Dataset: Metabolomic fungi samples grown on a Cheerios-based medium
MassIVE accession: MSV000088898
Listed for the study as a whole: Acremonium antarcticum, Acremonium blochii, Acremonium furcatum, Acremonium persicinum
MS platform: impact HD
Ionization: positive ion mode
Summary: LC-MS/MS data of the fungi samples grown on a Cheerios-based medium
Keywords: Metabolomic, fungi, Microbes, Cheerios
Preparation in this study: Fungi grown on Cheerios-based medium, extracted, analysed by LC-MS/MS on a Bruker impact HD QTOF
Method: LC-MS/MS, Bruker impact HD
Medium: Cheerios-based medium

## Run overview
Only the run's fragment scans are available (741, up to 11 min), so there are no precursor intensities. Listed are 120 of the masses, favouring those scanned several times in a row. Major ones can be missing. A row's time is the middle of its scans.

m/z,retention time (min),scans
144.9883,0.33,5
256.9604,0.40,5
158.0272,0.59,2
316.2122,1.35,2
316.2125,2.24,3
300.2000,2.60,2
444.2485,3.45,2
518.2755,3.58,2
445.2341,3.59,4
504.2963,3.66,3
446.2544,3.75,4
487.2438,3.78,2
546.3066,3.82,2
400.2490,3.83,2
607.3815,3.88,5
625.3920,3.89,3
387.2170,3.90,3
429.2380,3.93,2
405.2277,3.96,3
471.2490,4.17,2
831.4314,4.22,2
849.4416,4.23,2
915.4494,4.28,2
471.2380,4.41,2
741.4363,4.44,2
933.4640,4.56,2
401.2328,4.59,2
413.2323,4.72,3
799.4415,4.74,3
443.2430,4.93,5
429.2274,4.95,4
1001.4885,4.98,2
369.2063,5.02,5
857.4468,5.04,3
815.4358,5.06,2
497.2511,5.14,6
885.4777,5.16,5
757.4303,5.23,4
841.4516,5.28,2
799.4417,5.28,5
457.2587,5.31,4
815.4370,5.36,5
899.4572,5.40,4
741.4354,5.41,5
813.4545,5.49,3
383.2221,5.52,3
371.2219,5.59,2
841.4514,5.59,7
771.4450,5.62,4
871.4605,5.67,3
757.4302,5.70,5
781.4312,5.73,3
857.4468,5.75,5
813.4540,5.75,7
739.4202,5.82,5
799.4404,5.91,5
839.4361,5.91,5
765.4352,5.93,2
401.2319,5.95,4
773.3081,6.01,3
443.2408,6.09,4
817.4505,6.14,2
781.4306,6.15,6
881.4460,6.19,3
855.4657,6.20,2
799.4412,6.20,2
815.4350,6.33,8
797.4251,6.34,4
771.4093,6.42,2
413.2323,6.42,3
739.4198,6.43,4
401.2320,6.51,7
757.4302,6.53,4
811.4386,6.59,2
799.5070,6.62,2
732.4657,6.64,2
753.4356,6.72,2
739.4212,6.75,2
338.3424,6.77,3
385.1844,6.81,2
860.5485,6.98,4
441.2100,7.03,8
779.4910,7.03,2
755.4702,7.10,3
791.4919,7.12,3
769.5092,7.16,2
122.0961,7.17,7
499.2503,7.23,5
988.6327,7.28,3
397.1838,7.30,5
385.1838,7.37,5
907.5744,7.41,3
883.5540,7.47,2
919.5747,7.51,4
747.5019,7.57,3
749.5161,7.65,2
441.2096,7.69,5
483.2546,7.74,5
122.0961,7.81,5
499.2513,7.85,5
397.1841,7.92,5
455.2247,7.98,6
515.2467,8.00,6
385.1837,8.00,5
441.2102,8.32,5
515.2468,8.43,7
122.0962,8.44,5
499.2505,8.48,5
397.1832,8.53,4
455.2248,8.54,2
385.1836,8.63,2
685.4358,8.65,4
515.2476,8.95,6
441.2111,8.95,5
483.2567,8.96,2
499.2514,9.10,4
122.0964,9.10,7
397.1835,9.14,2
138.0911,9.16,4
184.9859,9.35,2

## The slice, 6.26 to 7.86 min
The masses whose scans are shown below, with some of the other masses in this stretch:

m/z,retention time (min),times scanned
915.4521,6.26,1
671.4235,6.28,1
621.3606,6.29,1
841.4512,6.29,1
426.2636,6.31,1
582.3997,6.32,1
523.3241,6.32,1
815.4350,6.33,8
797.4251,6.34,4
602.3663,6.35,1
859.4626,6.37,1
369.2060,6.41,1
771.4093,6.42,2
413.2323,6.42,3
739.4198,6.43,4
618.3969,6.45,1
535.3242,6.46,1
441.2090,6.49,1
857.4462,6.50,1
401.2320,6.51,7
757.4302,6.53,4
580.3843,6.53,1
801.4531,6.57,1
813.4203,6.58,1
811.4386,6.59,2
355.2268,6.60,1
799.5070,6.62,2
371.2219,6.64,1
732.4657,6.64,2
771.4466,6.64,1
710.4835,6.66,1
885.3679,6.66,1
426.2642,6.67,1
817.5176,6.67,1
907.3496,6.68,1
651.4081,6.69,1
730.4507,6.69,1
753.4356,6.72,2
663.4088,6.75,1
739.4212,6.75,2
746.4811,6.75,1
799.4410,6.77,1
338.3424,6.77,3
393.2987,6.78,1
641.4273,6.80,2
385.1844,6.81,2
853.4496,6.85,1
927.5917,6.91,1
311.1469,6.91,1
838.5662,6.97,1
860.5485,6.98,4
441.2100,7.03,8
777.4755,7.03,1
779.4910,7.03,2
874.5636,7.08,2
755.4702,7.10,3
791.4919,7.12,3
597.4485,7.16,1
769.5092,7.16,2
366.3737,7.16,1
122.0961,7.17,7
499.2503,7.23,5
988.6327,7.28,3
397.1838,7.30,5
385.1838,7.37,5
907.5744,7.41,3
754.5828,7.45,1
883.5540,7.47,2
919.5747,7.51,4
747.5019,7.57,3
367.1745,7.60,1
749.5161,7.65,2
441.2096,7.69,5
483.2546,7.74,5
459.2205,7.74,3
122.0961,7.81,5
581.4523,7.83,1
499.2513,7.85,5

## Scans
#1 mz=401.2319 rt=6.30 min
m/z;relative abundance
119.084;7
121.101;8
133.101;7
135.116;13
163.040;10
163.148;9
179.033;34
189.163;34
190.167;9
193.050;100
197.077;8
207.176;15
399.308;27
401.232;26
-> Ion C24H33O5+, likely [M+H]+ of C24H32O5; structure open.
Peak assignments:
  121.101 C9H13+
  133.101 C10H13+
  135.116 C10H15+
  163.040 C9H7O3+
  163.148 C12H19+
  179.033 C9H7O4+
  189.163 C14H21+
  193.050 C10H9O4+
  401.232 C24H33O5+ (precursor)

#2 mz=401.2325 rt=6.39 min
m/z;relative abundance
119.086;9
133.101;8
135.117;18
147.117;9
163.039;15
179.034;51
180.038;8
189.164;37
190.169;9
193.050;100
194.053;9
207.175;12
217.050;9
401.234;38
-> Ion C24H33O5+, likely [M+H]+ of C24H32O5; structure open.
Peak assignments:
  119.086 C9H11+
  133.101 C10H13+
  135.117 C10H15+
  147.117 C11H15+
  163.039 C9H7O3+
  179.034 C9H7O4+
  189.164 C14H21+
  193.050 C10H9O4+
  207.175 C14H23O+ loss of C10H10O4
  217.050 C12H9O4+ loss of C12H24O
  401.234 C24H33O5+ (precursor)

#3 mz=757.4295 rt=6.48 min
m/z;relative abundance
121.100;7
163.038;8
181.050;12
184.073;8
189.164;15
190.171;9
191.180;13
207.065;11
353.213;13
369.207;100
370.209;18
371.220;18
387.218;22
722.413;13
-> Ion C46H61O9+, likely [M+H]+ of C46H60O9; structure open.
Peak assignments:
  163.038 C9H7O3+
  181.050 C9H9O4+
  189.164 C14H21+
  191.180 C14H23+
  207.065 C11H11O4+
  353.213 C23H29O3+
  369.207 C23H29O4+
  371.220 C23H31O4+
  387.218 C23H31O5+

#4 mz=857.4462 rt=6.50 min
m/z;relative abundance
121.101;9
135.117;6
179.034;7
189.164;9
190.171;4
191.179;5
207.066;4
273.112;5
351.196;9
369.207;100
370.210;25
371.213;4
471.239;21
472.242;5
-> Ion formula C50H65O12+; adduct and structure open.
Peak assignments:
  121.101 C9H13+
  135.117 C10H15+
  179.034 C9H7O4+
  189.164 C14H21+
  191.179 C14H23+
  207.066 C11H11O4+
  273.112 C16H17O4+
  351.196 C23H27O3+
  369.207 C23H29O4+
  471.239 C27H35O7+

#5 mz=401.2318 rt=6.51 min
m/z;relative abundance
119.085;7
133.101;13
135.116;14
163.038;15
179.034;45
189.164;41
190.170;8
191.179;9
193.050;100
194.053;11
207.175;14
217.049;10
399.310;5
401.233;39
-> Ion C24H33O5+, likely [M+H]+ of C24H32O5; structure open.
Peak assignments:
  119.085 C9H11+
  133.101 C10H13+
  135.116 C10H15+
  163.038 C9H7O3+
  179.034 C9H7O4+
  189.164 C14H21+
  191.179 C14H23+
  193.050 C10H9O4+
  207.175 C14H23O+ loss of C10H10O4
  217.049 C12H9O4+ loss of C12H24O
  401.233 C24H33O5+ (precursor)

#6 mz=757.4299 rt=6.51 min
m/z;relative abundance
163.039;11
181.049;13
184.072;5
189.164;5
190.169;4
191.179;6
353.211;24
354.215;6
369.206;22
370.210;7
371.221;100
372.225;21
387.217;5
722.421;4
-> Ion C46H61O9+, likely [M+H]+ of C46H60O9; structure open.
Peak assignments:
  163.039 C9H7O3+
  181.049 C9H9O4+
  189.164 C14H21+
  191.179 C14H23+
  353.211 C23H29O3+
  369.206 C23H29O4+
  371.221 C23H31O4+
  387.217 C23H31O5+

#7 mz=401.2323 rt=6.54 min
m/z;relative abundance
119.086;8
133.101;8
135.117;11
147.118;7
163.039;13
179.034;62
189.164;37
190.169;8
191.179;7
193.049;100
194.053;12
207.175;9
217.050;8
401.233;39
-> Ion C24H33O5+, likely [M+H]+ of C24H32O5; structure open.
Peak assignments:
  119.086 C9H11+
  133.101 C10H13+
  135.117 C10H15+
  147.118 C11H15+
  163.039 C9H7O3+
  179.034 C9H7O4+
  189.164 C14H21+
  191.179 C14H23+
  193.049 C10H9O4+
  207.175 C14H23O+ loss of C10H10O4
  217.050 C12H9O4+ loss of C12H24O
  401.233 C24H33O5+ (precursor)

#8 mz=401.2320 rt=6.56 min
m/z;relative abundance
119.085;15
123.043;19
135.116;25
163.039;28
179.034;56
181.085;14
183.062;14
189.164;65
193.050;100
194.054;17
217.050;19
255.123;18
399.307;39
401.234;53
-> Ion C24H33O5+, likely [M+H]+ of C24H32O5; structure open.
Peak assignments:
  119.085 C9H11+
  135.116 C10H15+
  163.039 C9H7O3+
  179.034 C9H7O4+
  181.085 C10H13O3+
  189.164 C14H21+
  193.050 C10H9O4+
  217.050 C12H9O4+ loss of C12H24O
  255.123 C13H19O5+ loss of C11H14
  401.234 C24H33O5+ (precursor)

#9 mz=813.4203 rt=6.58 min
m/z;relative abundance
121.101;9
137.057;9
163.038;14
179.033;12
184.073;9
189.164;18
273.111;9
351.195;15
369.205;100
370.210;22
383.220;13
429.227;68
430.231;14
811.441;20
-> Fragments with one fitting formula: 121.101 C9H13+.

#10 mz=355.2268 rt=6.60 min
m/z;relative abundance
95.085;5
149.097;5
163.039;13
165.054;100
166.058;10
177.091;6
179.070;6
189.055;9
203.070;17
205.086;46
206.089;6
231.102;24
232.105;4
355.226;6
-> Likely CC(C)=CCCC(C)=CCCC1(C)C=Cc2c(O)cc(C)c(C=O)c2O1 or a close isomer (C23H30O3, [M+H]+).
Peak assignments:
  95.085 C7H11+
  149.097 C10H13O+
  163.039 C9H7O3+ loss of C14H24
  165.054 C9H9O3+ loss of C14H22
  177.091 C11H13O2+ loss of C12H18O
  179.070 C10H11O3+ loss of C13H20
  189.055 C11H9O3+ loss of C12H22
  203.070 C12H11O3+ loss of C11H20
  205.086 C12H13O3+ loss of C11H18
  231.102 C14H15O3+ loss of C9H16
  355.226 C23H31O3+ (precursor)

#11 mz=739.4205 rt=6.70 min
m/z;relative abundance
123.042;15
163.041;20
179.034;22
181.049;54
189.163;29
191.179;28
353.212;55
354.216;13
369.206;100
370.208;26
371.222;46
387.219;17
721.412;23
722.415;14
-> Tentative composition C46H59O8+. Another ion of the same compound would help confirm this.
Peak assignments:
  179.034 C9H7O4+
  181.049 C9H9O4+
  189.163 C14H21+
  191.179 C14H23+
  353.212 C23H29O3+
  369.206 C23H29O4+
  371.222 C23H31O4+
  387.219 C23H31O5+
  721.412 C46H57O7+ loss of H2O

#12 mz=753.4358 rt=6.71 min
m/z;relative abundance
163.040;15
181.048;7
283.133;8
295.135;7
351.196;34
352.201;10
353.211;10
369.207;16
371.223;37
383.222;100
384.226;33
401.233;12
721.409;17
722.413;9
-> Precursor loses CH4O to 721.409.

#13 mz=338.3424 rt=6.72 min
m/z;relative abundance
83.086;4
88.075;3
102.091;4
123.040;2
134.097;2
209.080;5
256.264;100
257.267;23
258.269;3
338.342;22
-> Likely N-cyclohexylhexadecanamide, CCCCCCCCCCCCCCCC(=O)NC1CCCCC1 or a close isomer (C22H43NO, [M+H]+). Likely class: Fatty Acyls.
Peak assignments:
  256.264 C16H34NO+ loss of C6H10
  338.342 C22H44NO+ (precursor)

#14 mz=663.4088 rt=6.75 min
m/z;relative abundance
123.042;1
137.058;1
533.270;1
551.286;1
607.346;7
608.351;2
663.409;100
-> Ion C35H60NaO10+, likely [M+Na]+ of C35H60O10; structure open. A better scan would help confirm this.
Peak assignments:
  137.058 C6H10NaO2+
  533.270 C27H42NaO9+ loss of C8H18O
  551.286 C27H44NaO10+ loss of C8H16
  607.346 C31H52NaO10+ loss of C4H8
  663.409 C35H60NaO10+ (precursor)

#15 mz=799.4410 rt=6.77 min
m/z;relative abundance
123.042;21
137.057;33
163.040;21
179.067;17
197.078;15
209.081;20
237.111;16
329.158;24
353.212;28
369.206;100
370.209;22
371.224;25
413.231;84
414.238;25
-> No annotation.

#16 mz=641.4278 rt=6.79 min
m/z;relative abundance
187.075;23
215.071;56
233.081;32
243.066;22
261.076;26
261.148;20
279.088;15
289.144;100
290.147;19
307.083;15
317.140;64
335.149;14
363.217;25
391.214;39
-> Comes out with scan 14, and together they fit one molecule, C35H60O10, as [M+Na]+ there and [M+H]+ here. So this ion is probably C35H61O10+.
Peak assignments:
  187.075 C12H11O2+
  215.071 C13H11O3+
  233.081 C13H13O4+
  243.066 C14H11O4+
  261.076 C14H13O5+
  261.148 C16H21O3+
  279.088 C14H15O6+
  289.144 C17H21O4+
  307.083 C15H15O7+
  317.140 C18H21O5+
  335.149 C18H23O6+
  363.217 C21H31O5+

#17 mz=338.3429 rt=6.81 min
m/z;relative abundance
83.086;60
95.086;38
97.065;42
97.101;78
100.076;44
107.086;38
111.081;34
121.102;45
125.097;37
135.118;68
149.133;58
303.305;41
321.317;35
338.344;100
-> Ion C22H44NO+, likely [M+H]+ of C22H43NO; structure open. Likely class: Fatty Acyls.
Peak assignments:
  83.086 C6H11+
  95.086 C7H11+
  97.065 C6H9O+
  97.101 C7H13+
  100.076 C5H10NO+
  107.086 C8H11+
  111.081 C7H11O+
  121.102 C9H13+
  125.097 C8H13O+
  135.118 C10H15+
  149.133 C11H17+
  303.305 C22H39+ loss of H2O + NH3
  321.317 C22H41O+ loss of NH3
  338.344 C22H44NO+ (precursor)

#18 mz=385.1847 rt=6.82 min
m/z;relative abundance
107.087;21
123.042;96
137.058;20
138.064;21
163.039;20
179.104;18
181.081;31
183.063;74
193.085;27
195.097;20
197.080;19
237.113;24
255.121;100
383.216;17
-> Tentative composition C17H30NaO8+.
Peak assignments:
  137.058 C6H10NaO2+
  163.039 C9H7O3+
  179.104 C9H16NaO2+
  183.063 C7H12NaO4+

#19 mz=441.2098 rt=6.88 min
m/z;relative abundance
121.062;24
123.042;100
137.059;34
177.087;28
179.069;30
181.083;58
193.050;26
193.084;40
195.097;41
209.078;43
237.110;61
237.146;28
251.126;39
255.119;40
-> Ion C20H34NaO9+, likely [M+Na]+ of C20H34O9; structure open. A better scan would help confirm this.
Peak assignments:
  121.062 C6H10NaO+
  137.059 C8H9O2+
  179.069 C8H12NaO3+
  181.083 C8H14NaO3+
  193.050 C10H9O4+
  193.084 C9H14NaO3+
  209.078 C9H14NaO4+
  237.110 C11H18NaO4+
  237.146 C12H22NaO3+
  251.126 C12H20NaO4+ loss of C8H14O5
  255.119 C11H20NaO5+ loss of C9H14O4

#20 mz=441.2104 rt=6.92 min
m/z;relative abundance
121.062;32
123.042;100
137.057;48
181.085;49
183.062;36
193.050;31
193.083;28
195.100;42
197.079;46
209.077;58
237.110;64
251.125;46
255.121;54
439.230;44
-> Ion C20H34NaO9+, likely [M+Na]+ of C20H34O9; structure open. A better scan would help confirm this.
Peak assignments:
  121.062 C6H10NaO+
  137.057 C6H10NaO2+
  183.062 C7H12NaO4+
  193.050 C10H9O4+
  193.083 C9H14NaO3+
  195.100 C9H16NaO3+
  209.077 C9H14NaO4+
  251.125 C12H20NaO4+ loss of C8H14O5

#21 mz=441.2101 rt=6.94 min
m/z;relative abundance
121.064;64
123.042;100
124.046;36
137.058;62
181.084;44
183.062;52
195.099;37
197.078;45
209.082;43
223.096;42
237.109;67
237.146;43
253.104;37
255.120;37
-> Ion C20H34NaO9+, likely [M+Na]+ of C20H34O9; structure open. A better scan would help confirm this.
Peak assignments:
  181.084 C8H14NaO3+
  183.062 C7H12NaO4+
  195.099 C9H16NaO3+
  197.078 C8H14NaO4+
  209.082 C11H13O4+
  237.109 C11H18NaO4+
  237.146 C12H22NaO3+
  253.104 C11H18NaO5+ loss of C9H16O4
  255.120 C11H20NaO5+ loss of C9H14O4

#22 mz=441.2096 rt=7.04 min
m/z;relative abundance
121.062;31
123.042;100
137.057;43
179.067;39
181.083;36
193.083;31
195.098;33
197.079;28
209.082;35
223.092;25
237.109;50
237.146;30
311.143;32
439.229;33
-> Ion C20H34NaO9+, likely [M+Na]+ of C20H34O9; structure open. A better scan would help confirm this.
Peak assignments:
  121.062 C6H10NaO+
  137.057 C6H10NaO2+
  179.067 C8H12NaO3+
  181.083 C8H14NaO3+
  193.083 C9H14NaO3+
  195.098 C9H16NaO3+
  197.079 C8H14NaO4+
  209.082 C11H13O4+
  237.109 C11H18NaO4+
  237.146 C12H22NaO3+

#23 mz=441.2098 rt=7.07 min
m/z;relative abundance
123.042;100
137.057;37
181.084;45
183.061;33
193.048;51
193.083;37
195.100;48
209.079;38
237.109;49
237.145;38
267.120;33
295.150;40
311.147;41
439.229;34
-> Ion C20H34NaO9+, likely [M+Na]+ of C20H34O9; structure open. A better scan would help confirm this.
Peak assignments:
  137.057 C6H10NaO2+
  181.084 C8H14NaO3+
  183.061 C7H12NaO4+
  193.048 C8H10NaO4+
  193.083 C9H14NaO3+
  209.079 C9H14NaO4+
  237.109 C11H18NaO4+
  237.145 C12H22NaO3+
  295.150 C14H24NaO5+ loss of C6H10O4

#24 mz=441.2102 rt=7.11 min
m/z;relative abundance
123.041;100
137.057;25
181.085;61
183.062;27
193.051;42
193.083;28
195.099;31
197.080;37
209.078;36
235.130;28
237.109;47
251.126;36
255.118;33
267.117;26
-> Ion C20H34NaO9+, likely [M+Na]+ of C20H34O9; structure open. A better scan would help confirm this.
Peak assignments:
  137.057 C6H10NaO2+
  183.062 C7H12NaO4+
  193.051 C10H9O4+
  193.083 C9H14NaO3+
  195.099 C9H16NaO3+
  209.078 C9H14NaO4+
  235.130 C12H20NaO3+
  237.109 C11H18NaO4+

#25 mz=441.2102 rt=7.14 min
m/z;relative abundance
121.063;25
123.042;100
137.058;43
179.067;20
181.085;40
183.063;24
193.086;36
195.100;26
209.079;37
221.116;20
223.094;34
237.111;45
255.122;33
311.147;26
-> Ion C20H34NaO9+, likely [M+Na]+ of C20H34O9; structure open. A better scan would help confirm this.
Peak assignments:
  121.063 C6H10NaO+
  137.058 C6H10NaO2+
  179.067 C8H12NaO3+
  181.085 C10H13O3+
  183.063 C7H12NaO4+
  193.086 C11H13O3+
  209.079 C9H14NaO4+
  223.094 C10H16NaO4+

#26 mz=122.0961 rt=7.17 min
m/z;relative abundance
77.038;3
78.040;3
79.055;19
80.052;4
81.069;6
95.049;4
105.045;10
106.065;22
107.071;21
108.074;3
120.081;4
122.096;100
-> Ion C8H12N+, likely [M+H]+ of C8H11N; structure open.
Peak assignments:
  77.038 C6H5+ loss of C2H7N
  79.055 C6H7+ loss of C2H5N
  81.069 C6H9+ loss of C2H3N
  106.065 C7H8N+ loss of CH4
  122.096 C8H12N+ (precursor)
Structure candidates for C8H11N [M+H]+, most likely first:
  2,4,6-Trimethylpyridine, Cc1cc(C)nc(C)c1, p=0.21
  3,5-Xylidine, Cc1cc(C)cc(N)c1, p=0.04
  2,3-Xylidine, Cc1cccc(N)c1C, p=0.03
  2,4-Dimethylaniline, Cc1ccc(N)c(C)c1, p=0.03
  something else, p=0.69

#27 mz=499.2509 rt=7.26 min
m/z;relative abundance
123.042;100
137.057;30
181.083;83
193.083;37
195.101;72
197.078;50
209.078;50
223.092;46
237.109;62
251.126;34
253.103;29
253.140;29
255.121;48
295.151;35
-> Candidate ion formulas, none certain: C23H40NaO10+, score 0.15.

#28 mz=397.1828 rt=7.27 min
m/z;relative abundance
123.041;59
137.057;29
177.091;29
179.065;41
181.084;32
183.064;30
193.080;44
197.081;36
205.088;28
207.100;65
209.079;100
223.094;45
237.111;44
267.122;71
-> Ion C18H30NaO8+, likely [M+Na]+ of C18H30O8; structure open. A better scan would help confirm this.
Peak assignments:
  137.057 C6H10NaO2+
  177.091 C11H13O2+
  181.084 C8H14NaO3+
  197.081 C10H13O4+
  205.088 C12H13O3+
  207.100 C10H16NaO3+ loss of C8H14O5
  209.079 C9H14NaO4+ loss of C9H16O4
  223.094 C10H16NaO4+ loss of C8H14O4

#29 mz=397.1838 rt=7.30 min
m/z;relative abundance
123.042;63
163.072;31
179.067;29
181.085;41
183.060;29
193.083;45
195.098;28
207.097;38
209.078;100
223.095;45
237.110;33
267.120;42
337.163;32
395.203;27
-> Ion C18H30NaO8+, likely [M+Na]+ of C18H30O8; structure open. A better scan would help confirm this.
Peak assignments:
  163.072 C8H12NaO2+
  179.067 C8H12NaO3+
  181.085 C10H13O3+
  193.083 C9H14NaO3+
  195.098 C9H16NaO3+
  209.078 C9H14NaO4+ loss of C9H16O4
  237.110 C11H18NaO4+ loss of C7H12O4
  267.120 C12H20NaO5+ loss of C6H10O3
  337.163 C16H26NaO6+ loss of C2H4O2

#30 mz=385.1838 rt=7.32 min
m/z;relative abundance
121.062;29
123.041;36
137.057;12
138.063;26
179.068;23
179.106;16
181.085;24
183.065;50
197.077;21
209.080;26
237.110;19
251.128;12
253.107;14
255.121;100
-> Tentative composition C17H30NaO8+.
Peak assignments:
  121.062 C6H10NaO+
  137.057 C6H10NaO2+
  179.068 C8H12NaO3+
  181.085 C10H13O3+
  183.065 C9H11O4+
  197.077 C8H14NaO4+ loss of C9H16O4
  209.080 C11H13O4+
  237.110 C11H18NaO4+ loss of C6H12O4
  251.128 C14H19O4+

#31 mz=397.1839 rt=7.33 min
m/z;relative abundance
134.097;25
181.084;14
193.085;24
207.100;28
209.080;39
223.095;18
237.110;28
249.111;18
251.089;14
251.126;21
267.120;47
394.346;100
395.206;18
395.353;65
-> Tentative composition C18H30NaO8+.
Peak assignments:
  249.111 C12H18NaO4+ loss of C6H12O4
  251.089 C11H16NaO5+ loss of C7H14O3
  251.126 C12H20NaO4+ loss of C6H10O4
  267.120 C12H20NaO5+ loss of C6H10O3

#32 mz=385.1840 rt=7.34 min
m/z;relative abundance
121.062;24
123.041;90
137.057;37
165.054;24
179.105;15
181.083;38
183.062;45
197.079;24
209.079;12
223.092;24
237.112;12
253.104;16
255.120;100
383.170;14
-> Tentative composition C17H30NaO8+.
Peak assignments:
  121.062 C6H10NaO+
  137.057 C6H10NaO2+
  165.054 C9H9O3+
  179.105 C9H16NaO2+
  181.083 C8H14NaO3+
  183.062 C7H12NaO4+
  197.079 C8H14NaO4+ loss of C9H16O4
  209.079 C9H14NaO4+ loss of C8H16O4
  223.092 C10H16NaO4+ loss of C7H14O4
  237.112 C11H18NaO4+ loss of C6H12O4
  253.104 C11H18NaO5+ loss of C6H12O3
  255.120 C11H20NaO5+ loss of C6H10O3

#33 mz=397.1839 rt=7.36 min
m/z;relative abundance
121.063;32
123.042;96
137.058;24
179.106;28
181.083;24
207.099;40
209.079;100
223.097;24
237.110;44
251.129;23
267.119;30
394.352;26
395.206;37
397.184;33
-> Ion C18H30NaO8+, likely [M+Na]+ of C18H30O8; structure open. A better scan would help confirm this.
Peak assignments:
  121.063 C6H10NaO+
  137.058 C6H10NaO2+
  179.106 C11H15O2+
  181.083 C8H14NaO3+
  207.099 C10H16NaO3+ loss of C8H14O5
  209.079 C9H14NaO4+ loss of C9H16O4
  223.097 C12H15O4+
  237.110 C11H18NaO4+ loss of C7H12O4
  251.129 C14H19O4+
  267.119 C12H20NaO5+ loss of C6H10O3
  397.184 C18H30NaO8+ (precursor)

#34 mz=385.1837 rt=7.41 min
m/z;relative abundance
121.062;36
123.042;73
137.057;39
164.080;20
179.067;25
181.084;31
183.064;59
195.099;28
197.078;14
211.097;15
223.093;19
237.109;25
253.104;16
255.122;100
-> Tentative composition C17H30NaO8+.
Peak assignments:
  121.062 C6H10NaO+
  137.057 C6H10NaO2+
  179.067 C8H12NaO3+
  181.084 C8H14NaO3+
  183.064 C7H12NaO4+
  195.099 C9H16NaO3+ loss of C8H14O5
  197.078 C8H14NaO4+ loss of C9H16O4
  211.097 C11H15O4+
  223.093 C10H16NaO4+ loss of C7H14O4
  237.109 C11H18NaO4+ loss of C6H12O4
  253.104 C11H18NaO5+ loss of C6H12O3

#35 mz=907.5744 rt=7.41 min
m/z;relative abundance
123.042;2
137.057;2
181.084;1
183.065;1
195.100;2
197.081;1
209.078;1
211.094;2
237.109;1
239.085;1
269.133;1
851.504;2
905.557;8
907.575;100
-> Tentative composition C48H84NaO14+.
Peak assignments:
  137.057 C6H10NaO2+
  181.084 C8H14NaO3+
  183.065 C9H11O4+
  197.081 C10H13O4+
  209.078 C9H14NaO4+
  211.094 C9H16NaO4+
  237.109 C11H18NaO4+
  269.133 C21H17+
  907.575 C48H84NaO14+ (precursor)
Structure candidates for C48H84O14 [M+Na]+, most likely first:
  Alborixin, CCC1OC(C2(C)CC(C)C(O)(C3(C)CCC(C(O)C4(O)OC(CC5(O)OC(C(C)C(O)CC6OC(C(C)C(=O)O)C(C)CC6C)CCC5C)C(C)CC4C)O3)O2)CCC1(C)O, p=0.43
  CCC1OC(C2(C)CC(C)C(O)(C3(C)CCC(C(OC)C4(O)OC(CC5(O)OC(C(C)C(O)CC6CCC(C)C(C(C)C(=O)O)O6)CCC5C)C(C)CC4C)O3)O2)CCC1(C)O, p=0.07
  something else, p=0.50

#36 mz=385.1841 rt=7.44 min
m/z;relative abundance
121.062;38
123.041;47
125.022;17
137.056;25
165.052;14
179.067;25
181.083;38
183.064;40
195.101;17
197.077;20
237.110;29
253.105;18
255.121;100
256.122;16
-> Tentative composition C17H30NaO8+.
Peak assignments:
  121.062 C6H10NaO+
  137.056 C6H10NaO2+
  165.052 C7H10NaO3+
  179.067 C8H12NaO3+
  181.083 C8H14NaO3+
  183.064 C7H12NaO4+
  195.101 C11H15O3+
  197.077 C8H14NaO4+ loss of C9H16O4
  237.110 C11H18NaO4+ loss of C6H12O4
  253.105 C11H18NaO5+ loss of C6H12O3

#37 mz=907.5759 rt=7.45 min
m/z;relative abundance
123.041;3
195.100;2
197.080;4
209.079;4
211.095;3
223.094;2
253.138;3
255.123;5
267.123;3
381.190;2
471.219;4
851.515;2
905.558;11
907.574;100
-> Tentative composition C48H84NaO14+.
Peak assignments:
  195.100 C9H16NaO3+
  211.095 C9H16NaO4+
  223.094 C10H16NaO4+
  255.123 C13H19O5+
  267.123 C14H19O5+
  851.515 C44H76NaO14+ loss of C4H8
  907.574 C48H84NaO14+ (precursor)

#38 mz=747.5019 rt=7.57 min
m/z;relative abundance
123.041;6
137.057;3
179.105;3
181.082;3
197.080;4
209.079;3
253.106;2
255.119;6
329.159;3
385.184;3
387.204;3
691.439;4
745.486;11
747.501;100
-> Candidate ion formulas, none certain: C41H72NaO10+, score 0.13. Precursor loses C4H8 to 691.439.

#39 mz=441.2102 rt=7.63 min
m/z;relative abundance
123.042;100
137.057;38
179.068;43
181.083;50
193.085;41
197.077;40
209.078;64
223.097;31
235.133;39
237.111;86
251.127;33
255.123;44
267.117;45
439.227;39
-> Ion C20H34NaO9+, likely [M+Na]+ of C20H34O9; structure open. A better scan would help confirm this.
Peak assignments:
  137.057 C6H10NaO2+
  179.068 C8H12NaO3+
  181.083 C8H14NaO3+
  197.077 C8H14NaO4+
  209.078 C9H14NaO4+
  223.097 C12H15O4+
  235.133 C14H19O3+
  255.123 C13H19O5+ loss of C7H15NaO4

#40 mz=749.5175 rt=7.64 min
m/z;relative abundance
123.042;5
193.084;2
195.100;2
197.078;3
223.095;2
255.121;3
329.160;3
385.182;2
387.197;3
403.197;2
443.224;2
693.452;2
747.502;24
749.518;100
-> Candidate ion formulas, none certain: C41H74NaO10+, score 0.14. Precursor loses C4H8 to 693.452.

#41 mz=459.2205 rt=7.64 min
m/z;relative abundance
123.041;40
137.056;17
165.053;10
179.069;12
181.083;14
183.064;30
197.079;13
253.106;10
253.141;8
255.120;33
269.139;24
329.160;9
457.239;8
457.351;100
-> Probably not a sample metabolite as such: magnesium adduct ion, MgC16H38N3O8Cl+.

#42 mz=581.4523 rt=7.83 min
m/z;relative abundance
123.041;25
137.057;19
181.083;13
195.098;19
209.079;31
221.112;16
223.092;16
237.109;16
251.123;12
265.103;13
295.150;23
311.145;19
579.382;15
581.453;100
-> Tentative composition C36H62NaO4+. A better scan would help confirm this.

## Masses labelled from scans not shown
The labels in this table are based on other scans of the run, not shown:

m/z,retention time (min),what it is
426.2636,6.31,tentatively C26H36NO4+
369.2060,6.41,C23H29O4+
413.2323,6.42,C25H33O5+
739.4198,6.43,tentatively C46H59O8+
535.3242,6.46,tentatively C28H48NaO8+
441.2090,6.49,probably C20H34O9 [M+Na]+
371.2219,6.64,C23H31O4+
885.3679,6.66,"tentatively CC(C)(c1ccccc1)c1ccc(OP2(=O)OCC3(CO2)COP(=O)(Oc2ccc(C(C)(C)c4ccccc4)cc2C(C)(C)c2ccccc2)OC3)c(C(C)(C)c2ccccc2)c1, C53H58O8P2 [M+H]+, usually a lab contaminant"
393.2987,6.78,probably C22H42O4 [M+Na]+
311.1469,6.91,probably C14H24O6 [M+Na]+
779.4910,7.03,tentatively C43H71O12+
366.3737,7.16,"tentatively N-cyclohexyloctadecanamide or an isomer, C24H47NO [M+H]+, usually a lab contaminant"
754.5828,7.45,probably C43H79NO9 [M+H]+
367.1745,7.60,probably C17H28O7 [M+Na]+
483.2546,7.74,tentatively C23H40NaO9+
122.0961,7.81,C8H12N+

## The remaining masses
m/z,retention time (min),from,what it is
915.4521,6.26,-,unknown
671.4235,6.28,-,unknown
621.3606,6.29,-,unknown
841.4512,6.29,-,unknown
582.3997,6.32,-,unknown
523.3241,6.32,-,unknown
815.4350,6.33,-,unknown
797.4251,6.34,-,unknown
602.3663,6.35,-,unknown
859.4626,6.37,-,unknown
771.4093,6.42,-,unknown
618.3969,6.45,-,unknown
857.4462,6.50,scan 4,C50H65O12+
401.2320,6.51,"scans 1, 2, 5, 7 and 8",probably C24H32O5 [M+H]+
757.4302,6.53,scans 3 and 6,probably C46H60O9 [M+H]+
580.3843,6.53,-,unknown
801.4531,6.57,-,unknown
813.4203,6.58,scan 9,unknown
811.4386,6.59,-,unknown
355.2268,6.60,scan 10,"likely CC(C)=CCCC(C)=CCCC1(C)C=Cc2c(O)cc(C)c(C=O)c2O1 or an isomer, C23H30O3 [M+H]+"
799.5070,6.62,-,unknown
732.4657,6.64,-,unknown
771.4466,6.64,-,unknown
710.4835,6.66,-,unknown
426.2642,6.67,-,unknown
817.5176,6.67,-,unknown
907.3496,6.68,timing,"probably [M+Na]+ of the molecule that gives 885.3679 (C53H58O8P2), usually a lab contaminant"
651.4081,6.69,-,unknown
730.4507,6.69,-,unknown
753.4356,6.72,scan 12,unknown
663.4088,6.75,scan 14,probably C35H60O10 [M+Na]+
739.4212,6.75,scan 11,tentatively C46H59O8+
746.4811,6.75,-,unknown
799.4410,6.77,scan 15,unknown
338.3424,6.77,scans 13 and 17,"likely N-cyclohexylhexadecanamide or an isomer, C22H43NO [M+H]+, usually a lab contaminant"
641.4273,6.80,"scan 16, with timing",probably [M+H]+ of the molecule that gives 663.4088 (C35H60O10)
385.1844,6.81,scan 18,tentatively C17H30NaO8+
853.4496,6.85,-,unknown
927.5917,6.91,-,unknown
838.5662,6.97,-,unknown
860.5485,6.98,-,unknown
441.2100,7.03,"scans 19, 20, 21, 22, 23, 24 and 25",probably C20H34O9 [M+Na]+
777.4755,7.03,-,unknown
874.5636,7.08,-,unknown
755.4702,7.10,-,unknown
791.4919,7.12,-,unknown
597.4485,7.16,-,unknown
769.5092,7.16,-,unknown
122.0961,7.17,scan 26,probably C8H11N [M+H]+
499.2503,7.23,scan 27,unknown
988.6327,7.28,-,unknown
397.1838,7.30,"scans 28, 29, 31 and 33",probably C18H30O8 [M+Na]+
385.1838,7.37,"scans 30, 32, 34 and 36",tentatively C17H30NaO8+
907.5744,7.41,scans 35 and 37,tentatively C48H84NaO14+
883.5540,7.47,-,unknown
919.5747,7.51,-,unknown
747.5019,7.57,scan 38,unknown
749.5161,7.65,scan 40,unknown
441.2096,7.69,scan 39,probably C20H34O9 [M+Na]+
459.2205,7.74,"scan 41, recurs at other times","probably a magnesium adduct ion (perhaps background, or a peak's tail)"
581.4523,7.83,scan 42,tentatively C36H62NaO4+
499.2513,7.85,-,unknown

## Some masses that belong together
- At 6.66 min, 2 masses probably come from one molecule, tentatively CC(C)(c1ccccc1)c1ccc(OP2(=O)OCC3(CO2)COP(=O)(Oc2ccc(C(C)(C)c4ccccc4)cc2C(C)(C)c2ccccc2)OC3)c(C(C)(C)c2ccccc2)c1 (C53H58O8P2), usually a lab contaminant: 885.3679 [M+H]+ and 907.3496 [M+Na]+.
- At 6.75 min, 2 masses probably come from one molecule, C35H60O10: 663.4088 [M+Na]+ and 641.4273 [M+H]+.